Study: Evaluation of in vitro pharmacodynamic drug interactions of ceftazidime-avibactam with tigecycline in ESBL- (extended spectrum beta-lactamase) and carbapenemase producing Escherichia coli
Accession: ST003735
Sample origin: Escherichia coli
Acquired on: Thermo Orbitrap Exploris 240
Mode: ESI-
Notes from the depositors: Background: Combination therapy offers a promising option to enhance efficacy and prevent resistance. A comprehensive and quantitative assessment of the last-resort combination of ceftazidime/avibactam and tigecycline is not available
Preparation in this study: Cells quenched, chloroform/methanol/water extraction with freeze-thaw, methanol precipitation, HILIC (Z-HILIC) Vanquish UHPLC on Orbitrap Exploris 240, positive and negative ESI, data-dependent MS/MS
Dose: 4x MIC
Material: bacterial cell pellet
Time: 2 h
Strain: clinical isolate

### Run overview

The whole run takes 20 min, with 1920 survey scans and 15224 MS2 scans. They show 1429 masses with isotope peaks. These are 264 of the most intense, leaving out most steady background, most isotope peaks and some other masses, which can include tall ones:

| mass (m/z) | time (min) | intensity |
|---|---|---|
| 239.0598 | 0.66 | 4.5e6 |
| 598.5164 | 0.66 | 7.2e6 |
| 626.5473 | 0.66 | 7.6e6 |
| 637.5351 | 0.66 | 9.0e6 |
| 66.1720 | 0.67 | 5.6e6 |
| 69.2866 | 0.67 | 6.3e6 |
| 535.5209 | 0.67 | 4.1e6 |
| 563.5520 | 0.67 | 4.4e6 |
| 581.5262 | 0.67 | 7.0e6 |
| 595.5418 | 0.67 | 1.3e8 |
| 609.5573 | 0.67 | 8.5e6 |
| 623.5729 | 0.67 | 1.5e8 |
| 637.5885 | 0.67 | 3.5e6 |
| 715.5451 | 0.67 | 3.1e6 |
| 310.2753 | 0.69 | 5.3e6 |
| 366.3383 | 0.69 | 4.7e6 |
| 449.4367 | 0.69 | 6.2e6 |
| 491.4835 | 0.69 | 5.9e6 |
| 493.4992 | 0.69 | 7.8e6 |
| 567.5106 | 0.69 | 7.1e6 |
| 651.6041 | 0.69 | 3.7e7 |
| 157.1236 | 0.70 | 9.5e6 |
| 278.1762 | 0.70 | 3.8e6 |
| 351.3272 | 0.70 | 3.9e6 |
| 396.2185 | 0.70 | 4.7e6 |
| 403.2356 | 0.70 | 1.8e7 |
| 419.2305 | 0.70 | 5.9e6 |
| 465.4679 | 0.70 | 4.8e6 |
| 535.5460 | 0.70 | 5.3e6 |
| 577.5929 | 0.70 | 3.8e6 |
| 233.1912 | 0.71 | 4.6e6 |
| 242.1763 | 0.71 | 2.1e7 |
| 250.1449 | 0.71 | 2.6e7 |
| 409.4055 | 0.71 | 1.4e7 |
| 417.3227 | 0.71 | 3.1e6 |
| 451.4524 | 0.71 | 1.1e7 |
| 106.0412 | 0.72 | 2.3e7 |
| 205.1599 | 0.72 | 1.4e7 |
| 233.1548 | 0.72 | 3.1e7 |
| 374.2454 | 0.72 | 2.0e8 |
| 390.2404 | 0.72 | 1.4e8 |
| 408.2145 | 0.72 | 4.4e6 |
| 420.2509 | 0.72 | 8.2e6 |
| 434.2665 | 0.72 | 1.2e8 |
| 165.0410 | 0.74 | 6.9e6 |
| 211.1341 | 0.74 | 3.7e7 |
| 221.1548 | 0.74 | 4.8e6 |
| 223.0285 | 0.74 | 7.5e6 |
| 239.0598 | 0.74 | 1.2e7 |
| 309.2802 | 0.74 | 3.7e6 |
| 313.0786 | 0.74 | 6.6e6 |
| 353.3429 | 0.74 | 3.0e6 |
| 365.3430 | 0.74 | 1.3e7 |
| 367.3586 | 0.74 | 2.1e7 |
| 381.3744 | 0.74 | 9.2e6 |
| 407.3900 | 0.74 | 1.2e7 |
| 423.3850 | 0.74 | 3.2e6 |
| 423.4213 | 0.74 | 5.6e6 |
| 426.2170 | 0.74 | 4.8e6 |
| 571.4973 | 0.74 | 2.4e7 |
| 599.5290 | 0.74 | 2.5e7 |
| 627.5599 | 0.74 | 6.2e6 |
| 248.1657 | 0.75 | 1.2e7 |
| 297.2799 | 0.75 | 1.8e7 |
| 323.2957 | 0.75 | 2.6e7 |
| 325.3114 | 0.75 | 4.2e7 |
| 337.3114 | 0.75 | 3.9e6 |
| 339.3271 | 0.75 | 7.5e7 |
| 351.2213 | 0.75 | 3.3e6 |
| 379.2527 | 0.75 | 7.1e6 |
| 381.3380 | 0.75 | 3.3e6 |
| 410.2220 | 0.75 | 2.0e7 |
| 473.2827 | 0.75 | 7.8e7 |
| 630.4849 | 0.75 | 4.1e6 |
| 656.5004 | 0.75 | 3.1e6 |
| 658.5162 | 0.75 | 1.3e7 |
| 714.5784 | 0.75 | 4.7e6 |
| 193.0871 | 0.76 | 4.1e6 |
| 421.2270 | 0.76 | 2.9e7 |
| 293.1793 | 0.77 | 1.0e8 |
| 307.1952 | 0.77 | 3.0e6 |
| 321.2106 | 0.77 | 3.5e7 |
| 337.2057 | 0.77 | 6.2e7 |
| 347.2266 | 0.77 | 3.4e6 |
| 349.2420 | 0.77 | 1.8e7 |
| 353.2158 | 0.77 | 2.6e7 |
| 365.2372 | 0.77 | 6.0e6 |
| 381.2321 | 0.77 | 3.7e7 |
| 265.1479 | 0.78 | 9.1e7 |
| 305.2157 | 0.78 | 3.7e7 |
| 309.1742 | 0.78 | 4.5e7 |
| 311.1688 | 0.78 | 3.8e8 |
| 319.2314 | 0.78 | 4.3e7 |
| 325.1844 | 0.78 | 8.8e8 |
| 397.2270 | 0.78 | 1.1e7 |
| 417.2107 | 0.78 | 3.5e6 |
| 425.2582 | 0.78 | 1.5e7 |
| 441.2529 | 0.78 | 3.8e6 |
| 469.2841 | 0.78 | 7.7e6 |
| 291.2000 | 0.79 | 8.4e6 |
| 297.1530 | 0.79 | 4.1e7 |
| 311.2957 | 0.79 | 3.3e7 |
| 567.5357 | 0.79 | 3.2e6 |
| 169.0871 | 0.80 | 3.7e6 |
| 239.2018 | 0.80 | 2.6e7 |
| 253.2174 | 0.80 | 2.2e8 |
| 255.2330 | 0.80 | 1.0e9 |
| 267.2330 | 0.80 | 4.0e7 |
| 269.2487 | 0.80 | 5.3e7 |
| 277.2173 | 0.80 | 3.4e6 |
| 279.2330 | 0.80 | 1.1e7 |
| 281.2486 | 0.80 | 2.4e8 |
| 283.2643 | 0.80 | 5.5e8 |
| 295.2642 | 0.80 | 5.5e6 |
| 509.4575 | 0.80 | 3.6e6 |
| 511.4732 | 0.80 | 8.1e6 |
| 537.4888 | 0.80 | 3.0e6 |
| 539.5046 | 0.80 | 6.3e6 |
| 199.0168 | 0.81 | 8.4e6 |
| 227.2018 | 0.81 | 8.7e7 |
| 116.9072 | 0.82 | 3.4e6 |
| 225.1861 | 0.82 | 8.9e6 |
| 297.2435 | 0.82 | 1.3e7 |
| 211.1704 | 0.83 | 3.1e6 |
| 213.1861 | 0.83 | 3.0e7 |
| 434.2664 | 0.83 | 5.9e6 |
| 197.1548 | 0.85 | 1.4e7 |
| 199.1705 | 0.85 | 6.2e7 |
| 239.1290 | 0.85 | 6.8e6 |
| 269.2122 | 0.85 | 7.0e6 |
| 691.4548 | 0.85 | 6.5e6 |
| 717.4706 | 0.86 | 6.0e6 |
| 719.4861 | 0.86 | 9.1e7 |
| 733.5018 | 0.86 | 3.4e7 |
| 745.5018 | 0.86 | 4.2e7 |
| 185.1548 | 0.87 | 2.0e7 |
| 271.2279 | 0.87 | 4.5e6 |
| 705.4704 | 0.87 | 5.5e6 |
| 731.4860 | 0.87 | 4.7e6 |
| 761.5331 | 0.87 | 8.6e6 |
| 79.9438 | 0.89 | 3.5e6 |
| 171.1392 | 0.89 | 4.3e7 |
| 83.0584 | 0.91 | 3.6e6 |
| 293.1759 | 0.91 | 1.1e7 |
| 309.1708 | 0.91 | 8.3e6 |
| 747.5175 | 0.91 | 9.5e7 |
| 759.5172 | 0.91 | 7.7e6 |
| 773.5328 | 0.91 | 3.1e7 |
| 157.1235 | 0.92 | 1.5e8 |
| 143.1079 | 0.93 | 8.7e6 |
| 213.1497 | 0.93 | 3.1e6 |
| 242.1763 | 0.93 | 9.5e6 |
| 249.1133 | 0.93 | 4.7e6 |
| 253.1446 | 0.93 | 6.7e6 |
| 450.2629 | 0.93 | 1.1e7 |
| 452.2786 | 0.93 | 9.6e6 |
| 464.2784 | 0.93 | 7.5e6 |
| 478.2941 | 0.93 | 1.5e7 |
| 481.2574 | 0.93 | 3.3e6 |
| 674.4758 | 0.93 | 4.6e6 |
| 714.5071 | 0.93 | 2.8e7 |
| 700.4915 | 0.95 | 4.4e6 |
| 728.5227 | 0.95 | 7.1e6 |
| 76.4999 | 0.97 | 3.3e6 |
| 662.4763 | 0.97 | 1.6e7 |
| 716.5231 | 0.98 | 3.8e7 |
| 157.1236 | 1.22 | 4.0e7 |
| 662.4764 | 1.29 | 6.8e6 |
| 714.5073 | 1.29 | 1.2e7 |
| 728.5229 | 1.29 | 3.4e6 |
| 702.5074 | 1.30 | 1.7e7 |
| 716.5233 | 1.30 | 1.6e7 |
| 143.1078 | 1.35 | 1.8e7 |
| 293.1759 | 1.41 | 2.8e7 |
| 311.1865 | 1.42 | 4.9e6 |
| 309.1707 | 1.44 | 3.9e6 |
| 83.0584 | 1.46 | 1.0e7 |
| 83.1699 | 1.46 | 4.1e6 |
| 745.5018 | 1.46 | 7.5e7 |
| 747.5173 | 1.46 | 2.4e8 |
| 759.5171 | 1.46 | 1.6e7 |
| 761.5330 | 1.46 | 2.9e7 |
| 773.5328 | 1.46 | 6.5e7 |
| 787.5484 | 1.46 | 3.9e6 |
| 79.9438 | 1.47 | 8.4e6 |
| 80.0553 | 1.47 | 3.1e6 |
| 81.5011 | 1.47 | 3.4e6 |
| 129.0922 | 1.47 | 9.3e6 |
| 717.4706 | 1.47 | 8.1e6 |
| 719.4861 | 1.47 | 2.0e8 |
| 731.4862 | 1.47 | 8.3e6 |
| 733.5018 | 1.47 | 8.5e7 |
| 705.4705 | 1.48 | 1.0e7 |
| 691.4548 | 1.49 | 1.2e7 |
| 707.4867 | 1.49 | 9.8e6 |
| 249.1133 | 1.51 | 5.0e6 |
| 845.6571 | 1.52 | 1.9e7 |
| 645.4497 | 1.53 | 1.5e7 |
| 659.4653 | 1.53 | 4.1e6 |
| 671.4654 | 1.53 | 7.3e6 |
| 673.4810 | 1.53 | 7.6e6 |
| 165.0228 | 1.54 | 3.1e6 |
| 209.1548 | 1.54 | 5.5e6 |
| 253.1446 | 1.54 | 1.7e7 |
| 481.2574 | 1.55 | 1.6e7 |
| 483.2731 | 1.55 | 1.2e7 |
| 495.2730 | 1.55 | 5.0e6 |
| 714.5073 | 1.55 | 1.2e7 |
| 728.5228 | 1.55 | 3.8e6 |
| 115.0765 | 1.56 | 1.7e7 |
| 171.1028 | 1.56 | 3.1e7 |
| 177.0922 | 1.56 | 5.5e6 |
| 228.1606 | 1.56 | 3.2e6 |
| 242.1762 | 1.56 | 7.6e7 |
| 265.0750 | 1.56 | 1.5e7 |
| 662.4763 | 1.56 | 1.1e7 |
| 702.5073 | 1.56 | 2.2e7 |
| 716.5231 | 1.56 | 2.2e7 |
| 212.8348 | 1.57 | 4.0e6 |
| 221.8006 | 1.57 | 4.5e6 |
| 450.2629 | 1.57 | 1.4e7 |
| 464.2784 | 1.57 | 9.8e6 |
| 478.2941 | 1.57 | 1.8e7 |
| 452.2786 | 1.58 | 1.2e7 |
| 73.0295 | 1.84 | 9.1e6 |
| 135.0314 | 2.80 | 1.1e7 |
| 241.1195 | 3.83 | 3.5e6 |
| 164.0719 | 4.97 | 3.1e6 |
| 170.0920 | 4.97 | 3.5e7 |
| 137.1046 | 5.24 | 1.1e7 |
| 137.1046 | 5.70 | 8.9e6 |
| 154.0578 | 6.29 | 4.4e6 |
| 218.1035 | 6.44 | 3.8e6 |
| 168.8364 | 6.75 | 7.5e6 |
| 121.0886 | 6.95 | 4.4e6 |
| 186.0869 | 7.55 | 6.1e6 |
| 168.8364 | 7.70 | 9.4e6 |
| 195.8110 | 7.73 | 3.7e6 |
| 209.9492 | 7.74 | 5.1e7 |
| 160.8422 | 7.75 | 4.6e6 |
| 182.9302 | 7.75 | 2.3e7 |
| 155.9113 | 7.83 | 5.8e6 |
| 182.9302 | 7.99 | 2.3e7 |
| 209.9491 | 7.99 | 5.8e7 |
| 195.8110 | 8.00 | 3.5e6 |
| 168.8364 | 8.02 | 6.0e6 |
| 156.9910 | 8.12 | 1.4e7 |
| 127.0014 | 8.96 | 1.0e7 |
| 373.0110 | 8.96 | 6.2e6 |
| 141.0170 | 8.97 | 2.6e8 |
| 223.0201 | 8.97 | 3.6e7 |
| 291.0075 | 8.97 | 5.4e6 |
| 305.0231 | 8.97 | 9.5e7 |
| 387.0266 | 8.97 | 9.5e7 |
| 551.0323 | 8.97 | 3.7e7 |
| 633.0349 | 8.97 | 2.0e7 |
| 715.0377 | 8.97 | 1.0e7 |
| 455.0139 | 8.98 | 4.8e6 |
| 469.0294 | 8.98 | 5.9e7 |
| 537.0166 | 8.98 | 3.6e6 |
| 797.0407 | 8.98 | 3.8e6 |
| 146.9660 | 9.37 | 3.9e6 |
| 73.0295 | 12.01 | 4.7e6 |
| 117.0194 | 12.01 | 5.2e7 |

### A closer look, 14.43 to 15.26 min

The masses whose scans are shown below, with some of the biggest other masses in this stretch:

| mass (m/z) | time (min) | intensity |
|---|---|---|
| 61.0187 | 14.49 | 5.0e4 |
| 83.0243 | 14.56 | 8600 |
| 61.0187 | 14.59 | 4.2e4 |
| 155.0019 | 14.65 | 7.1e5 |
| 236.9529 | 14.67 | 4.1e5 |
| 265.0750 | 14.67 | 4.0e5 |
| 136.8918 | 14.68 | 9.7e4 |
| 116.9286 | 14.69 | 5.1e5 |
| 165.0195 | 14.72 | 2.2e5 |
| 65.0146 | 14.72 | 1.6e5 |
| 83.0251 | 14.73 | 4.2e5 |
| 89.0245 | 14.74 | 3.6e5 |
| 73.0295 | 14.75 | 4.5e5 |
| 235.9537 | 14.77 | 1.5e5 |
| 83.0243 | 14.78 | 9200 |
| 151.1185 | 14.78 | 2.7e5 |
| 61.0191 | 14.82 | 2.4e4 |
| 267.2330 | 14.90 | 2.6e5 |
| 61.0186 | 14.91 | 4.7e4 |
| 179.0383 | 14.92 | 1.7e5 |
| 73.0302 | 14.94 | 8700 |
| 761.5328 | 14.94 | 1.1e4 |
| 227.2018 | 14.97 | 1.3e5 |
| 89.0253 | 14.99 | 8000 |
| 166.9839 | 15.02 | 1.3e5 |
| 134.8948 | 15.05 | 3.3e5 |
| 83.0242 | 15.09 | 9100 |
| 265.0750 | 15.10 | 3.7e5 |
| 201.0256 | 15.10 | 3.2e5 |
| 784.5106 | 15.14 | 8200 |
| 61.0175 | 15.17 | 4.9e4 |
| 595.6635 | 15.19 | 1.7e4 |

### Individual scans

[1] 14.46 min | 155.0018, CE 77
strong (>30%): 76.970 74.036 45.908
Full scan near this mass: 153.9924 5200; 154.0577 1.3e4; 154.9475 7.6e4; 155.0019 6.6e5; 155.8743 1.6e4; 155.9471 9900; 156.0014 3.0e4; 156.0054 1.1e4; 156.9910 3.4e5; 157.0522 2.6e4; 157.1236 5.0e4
Best ion formula, uncertain: C3H7O5S-.

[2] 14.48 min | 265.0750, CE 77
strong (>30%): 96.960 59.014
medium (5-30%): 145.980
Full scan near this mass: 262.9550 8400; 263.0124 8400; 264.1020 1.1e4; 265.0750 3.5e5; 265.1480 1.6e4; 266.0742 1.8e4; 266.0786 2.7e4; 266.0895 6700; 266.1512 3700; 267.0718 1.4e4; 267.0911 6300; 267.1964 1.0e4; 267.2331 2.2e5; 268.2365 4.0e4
Best ion formula, uncertain: C10H17O6S-. (p = 0.61).
Assigned peaks: 96.960 HO4S- | 59.014 C2H3O2-

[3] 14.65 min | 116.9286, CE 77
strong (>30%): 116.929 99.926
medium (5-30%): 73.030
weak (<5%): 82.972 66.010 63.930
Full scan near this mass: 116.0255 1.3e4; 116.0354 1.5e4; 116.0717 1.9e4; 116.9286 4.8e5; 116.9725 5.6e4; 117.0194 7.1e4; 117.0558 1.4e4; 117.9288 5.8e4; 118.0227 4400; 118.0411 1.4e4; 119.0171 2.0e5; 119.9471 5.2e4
Likely inorganic or metal-containing ion. (p = 0.65)

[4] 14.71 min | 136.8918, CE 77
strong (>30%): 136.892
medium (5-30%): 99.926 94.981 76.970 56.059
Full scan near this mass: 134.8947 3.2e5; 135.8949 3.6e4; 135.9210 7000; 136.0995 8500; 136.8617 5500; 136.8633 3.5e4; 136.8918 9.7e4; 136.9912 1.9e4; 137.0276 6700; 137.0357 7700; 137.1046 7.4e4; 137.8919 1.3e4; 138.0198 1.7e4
Likely inorganic or metal-containing ion. (p = 0.65) The spectrum may be mixed.

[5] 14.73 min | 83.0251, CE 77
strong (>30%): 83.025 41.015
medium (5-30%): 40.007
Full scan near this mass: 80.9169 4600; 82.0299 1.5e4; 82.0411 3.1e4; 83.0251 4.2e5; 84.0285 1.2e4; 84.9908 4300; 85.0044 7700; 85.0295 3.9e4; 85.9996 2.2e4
C3H3N2O-; most likely C3H4N2O as [M-H]-. No structure assigned. (p = 0.98).
Structure candidates for C3H4N2O [M-H]-, most likely first: N-cyanoacetamide, CC(=O)NC#N: 45% | not listed: 55%

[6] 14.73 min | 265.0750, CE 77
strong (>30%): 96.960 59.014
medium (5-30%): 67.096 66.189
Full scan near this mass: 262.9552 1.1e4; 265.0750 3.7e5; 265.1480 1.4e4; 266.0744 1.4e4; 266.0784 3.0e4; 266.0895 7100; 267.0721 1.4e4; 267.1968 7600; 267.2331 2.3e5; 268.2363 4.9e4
C10H17O6S-; most likely C10H18O6S as [M-H]-. No structure assigned. (p = 0.78).
Assigned peaks: 96.960 HO4S- | 59.014 C2H3O2-

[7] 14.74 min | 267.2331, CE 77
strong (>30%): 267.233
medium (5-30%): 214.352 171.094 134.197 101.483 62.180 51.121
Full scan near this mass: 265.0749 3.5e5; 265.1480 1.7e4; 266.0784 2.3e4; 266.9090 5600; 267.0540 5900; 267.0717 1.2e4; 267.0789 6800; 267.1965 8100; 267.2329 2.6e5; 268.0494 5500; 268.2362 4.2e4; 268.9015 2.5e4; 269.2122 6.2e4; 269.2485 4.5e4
Best ion formula, uncertain: C17H31O2-. This scan alone may not settle the call.

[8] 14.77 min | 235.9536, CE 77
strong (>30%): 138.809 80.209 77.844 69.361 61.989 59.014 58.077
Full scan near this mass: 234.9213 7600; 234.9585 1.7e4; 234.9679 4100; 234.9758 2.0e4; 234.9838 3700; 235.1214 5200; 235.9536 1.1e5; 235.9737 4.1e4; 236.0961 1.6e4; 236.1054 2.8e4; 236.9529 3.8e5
Likely inorganic or metal-containing ion. This scan alone may not settle the call. (p = 0.78)

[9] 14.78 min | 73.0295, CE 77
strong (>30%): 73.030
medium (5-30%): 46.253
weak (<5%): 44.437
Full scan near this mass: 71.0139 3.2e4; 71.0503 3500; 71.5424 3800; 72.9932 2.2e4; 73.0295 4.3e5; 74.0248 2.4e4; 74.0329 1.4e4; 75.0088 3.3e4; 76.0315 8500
Ion formula C3H5O2-; adduct and structure open. This scan alone may not settle the call.

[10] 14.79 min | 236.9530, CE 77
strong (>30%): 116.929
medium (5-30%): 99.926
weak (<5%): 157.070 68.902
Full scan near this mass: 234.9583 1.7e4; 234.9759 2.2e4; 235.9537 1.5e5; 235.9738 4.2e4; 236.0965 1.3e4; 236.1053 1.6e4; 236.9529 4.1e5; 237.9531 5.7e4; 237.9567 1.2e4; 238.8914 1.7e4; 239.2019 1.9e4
Likely inorganic or metal-containing ion. This scan alone may not settle the call. (p = 0.78)

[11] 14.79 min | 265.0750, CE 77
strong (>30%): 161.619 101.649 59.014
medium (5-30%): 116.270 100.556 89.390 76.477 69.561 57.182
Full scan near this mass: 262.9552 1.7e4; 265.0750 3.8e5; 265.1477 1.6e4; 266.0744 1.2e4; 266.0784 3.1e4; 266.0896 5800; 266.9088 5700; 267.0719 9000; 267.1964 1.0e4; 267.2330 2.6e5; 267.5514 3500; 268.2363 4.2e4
Ion formula C10H17O6S-; adduct and structure open. This scan alone may not settle the call. Much of the strong signal is not assigned to this ion.

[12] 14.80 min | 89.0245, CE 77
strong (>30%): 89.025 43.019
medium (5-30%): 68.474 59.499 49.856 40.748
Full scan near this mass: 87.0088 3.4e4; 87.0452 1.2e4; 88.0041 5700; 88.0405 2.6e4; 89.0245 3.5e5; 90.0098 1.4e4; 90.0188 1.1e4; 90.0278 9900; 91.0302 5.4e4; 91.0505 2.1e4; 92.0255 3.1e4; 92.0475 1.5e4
Ion formula C3H5O3-; adduct and structure open. This scan alone may not settle the call. (p = 0.98).
Assigned peaks: 89.025 C3H5O3- precursor | 43.019 C2H3O- (CH2O2 lost)

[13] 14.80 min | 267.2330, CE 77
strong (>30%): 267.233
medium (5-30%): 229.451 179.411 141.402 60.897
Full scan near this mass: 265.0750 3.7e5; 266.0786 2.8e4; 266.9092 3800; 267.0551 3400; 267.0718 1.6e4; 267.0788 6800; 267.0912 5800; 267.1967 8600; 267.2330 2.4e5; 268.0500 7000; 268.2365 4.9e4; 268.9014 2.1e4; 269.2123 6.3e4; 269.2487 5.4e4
Best ion formula, uncertain: C17H31O2-. This scan alone may not settle the call.

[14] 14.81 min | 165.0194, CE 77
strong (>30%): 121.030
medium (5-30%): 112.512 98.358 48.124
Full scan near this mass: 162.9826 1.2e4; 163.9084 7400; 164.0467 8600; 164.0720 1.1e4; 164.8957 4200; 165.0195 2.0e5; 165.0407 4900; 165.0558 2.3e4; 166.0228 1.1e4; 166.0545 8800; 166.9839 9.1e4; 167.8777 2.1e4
C8H5O4-; most likely C8H6O4 as [M-H]-. No structure assigned. This scan alone may not settle the call. (p = 0.90).
Assigned peaks: 121.030 C7H5O2- (CO2 lost)

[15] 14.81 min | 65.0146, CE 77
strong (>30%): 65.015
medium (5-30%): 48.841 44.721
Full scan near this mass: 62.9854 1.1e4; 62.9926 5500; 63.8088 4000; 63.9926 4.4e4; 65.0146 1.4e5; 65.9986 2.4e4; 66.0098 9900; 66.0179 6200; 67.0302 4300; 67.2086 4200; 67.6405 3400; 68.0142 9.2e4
Best ion formula, uncertain: C3HN2-. This scan alone may not settle the call.

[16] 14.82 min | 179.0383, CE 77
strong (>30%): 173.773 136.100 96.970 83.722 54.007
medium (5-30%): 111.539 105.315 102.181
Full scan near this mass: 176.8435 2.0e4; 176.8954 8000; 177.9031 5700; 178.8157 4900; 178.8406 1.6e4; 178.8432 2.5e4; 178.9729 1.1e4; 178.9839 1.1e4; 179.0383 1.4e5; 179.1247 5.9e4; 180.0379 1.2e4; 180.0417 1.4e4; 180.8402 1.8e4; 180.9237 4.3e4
Best ion formula, uncertain: C6H11O4S-. This ion alone may not settle the call. Much of the strong signal is not assigned to this ion.

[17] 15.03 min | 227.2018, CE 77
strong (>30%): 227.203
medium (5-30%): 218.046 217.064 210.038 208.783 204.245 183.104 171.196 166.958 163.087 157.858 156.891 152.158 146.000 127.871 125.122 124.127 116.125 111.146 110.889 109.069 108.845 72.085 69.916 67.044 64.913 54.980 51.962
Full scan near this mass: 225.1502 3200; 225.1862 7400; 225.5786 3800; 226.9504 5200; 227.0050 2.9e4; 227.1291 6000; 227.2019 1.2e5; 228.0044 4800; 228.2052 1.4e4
Best ion formula, uncertain: C14H27O2-. Much of the strong signal is not assigned to this ion.

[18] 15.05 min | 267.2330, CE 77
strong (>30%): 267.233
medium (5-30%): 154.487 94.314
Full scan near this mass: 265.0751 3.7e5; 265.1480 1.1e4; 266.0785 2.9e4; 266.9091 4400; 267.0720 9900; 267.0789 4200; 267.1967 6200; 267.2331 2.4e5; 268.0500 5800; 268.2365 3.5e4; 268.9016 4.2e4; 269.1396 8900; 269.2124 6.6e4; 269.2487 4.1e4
Best ion formula, uncertain: C17H31O2-. This scan alone may not settle the call.

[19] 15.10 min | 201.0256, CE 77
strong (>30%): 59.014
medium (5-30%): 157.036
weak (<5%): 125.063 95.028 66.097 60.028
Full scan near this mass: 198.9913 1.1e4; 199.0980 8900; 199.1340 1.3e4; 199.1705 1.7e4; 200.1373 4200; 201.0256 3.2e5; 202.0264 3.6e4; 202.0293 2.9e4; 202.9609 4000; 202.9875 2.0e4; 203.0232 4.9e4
Ranked ion formulas (unconfirmed): C5H5N4O5- 0.27. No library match.

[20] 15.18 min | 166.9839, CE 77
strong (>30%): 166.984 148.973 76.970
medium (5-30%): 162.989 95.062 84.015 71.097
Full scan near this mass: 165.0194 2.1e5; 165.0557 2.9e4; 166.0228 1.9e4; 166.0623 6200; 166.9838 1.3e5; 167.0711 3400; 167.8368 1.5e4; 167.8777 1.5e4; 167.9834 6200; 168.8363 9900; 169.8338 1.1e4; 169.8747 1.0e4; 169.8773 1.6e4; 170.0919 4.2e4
Best ion formula, uncertain: C4H7O3S2-. This scan alone may not settle the call. (p = 0.88).
Structure candidates for C4H8O3S2 [M-H]-, most likely first: 2,3-bis(sulfanyl)oxolane-2,4-diol, OC1COC(O)(S)C1S: 7% | CSS(=O)(=O)C=CCO (in silico): 6% | not listed: 87%
Assigned peaks: 166.984 C4H7O3S2- precursor | 148.973 C4H5O2S2- (H2O lost) | 76.970 CHO2S- (C3H6OS lost)

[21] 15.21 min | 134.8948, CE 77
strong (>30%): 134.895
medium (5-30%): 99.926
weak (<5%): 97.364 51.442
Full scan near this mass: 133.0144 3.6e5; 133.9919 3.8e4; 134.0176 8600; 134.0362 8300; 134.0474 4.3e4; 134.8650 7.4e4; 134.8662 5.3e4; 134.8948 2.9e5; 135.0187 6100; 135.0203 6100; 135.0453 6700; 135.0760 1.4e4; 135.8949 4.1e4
Likely inorganic or metal-containing ion. This scan alone may not settle the call. (p = 0.78)

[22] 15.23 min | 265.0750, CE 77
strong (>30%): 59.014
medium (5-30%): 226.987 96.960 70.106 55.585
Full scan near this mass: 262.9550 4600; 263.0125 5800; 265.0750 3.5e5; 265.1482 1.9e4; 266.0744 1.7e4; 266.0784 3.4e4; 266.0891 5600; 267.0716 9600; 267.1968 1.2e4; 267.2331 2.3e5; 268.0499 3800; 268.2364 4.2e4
C10H17O6S-; most likely C10H18O6S as [M-H]-. No structure assigned. (p = 0.78).
Assigned peaks: 96.960 HO4S- | 59.014 C2H3O2-

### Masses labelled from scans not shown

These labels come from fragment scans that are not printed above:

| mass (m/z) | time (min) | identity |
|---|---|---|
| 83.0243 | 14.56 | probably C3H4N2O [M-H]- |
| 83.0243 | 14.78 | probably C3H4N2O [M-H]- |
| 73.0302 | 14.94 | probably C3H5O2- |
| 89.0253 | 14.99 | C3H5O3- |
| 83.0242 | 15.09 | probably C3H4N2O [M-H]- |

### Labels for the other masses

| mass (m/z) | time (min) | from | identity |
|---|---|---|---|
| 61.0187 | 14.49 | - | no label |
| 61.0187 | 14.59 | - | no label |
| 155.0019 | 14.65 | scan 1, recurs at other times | tentatively C3H7O5S- (perhaps background, or a peak's tail) |
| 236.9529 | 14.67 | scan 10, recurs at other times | probably an inorganic or metal-containing ion (perhaps background, or a peak's tail) |
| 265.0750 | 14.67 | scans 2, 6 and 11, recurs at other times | probably C10H18O6S [M-H]- (perhaps background, or a peak's tail) |
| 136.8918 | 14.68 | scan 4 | probably an inorganic or metal-containing ion |
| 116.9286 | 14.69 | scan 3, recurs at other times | probably an inorganic or metal-containing ion (perhaps background, or a peak's tail) |
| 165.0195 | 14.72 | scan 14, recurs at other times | probably C8H6O4 [M-H]- (perhaps background, or a peak's tail) |
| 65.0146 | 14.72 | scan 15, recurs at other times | tentatively C3HN2- (perhaps background, or a peak's tail) |
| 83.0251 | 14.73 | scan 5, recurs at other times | probably C3H4N2O [M-H]- (perhaps background, or a peak's tail) |
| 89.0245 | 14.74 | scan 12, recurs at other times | probably C3H5O3- (perhaps background, or a peak's tail) |
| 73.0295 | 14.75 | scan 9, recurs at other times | probably C3H5O2- (perhaps background, or a peak's tail) |
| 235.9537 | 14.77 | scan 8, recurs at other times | probably an inorganic or metal-containing ion (perhaps background, or a peak's tail) |
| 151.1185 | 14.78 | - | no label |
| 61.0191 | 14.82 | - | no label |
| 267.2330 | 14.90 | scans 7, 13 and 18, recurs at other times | tentatively C17H31O2- (perhaps background, or a peak's tail) |
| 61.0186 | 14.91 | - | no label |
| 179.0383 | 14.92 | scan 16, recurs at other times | tentatively C6H11O4S- (the spectrum may be mixed) (perhaps background, or a peak's tail) |
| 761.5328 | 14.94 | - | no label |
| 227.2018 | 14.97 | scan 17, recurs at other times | tentatively C14H27O2- (the spectrum may be mixed) (perhaps background, or a peak's tail) |
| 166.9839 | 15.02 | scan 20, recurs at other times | tentatively C4H7O3S2- (perhaps background, or a peak's tail) |
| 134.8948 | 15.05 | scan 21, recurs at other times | probably an inorganic or metal-containing ion (perhaps background, or a peak's tail) |
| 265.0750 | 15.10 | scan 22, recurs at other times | probably C10H18O6S [M-H]- (perhaps background, or a peak's tail) |
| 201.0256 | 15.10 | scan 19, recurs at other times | no label (perhaps background, or a peak's tail) |
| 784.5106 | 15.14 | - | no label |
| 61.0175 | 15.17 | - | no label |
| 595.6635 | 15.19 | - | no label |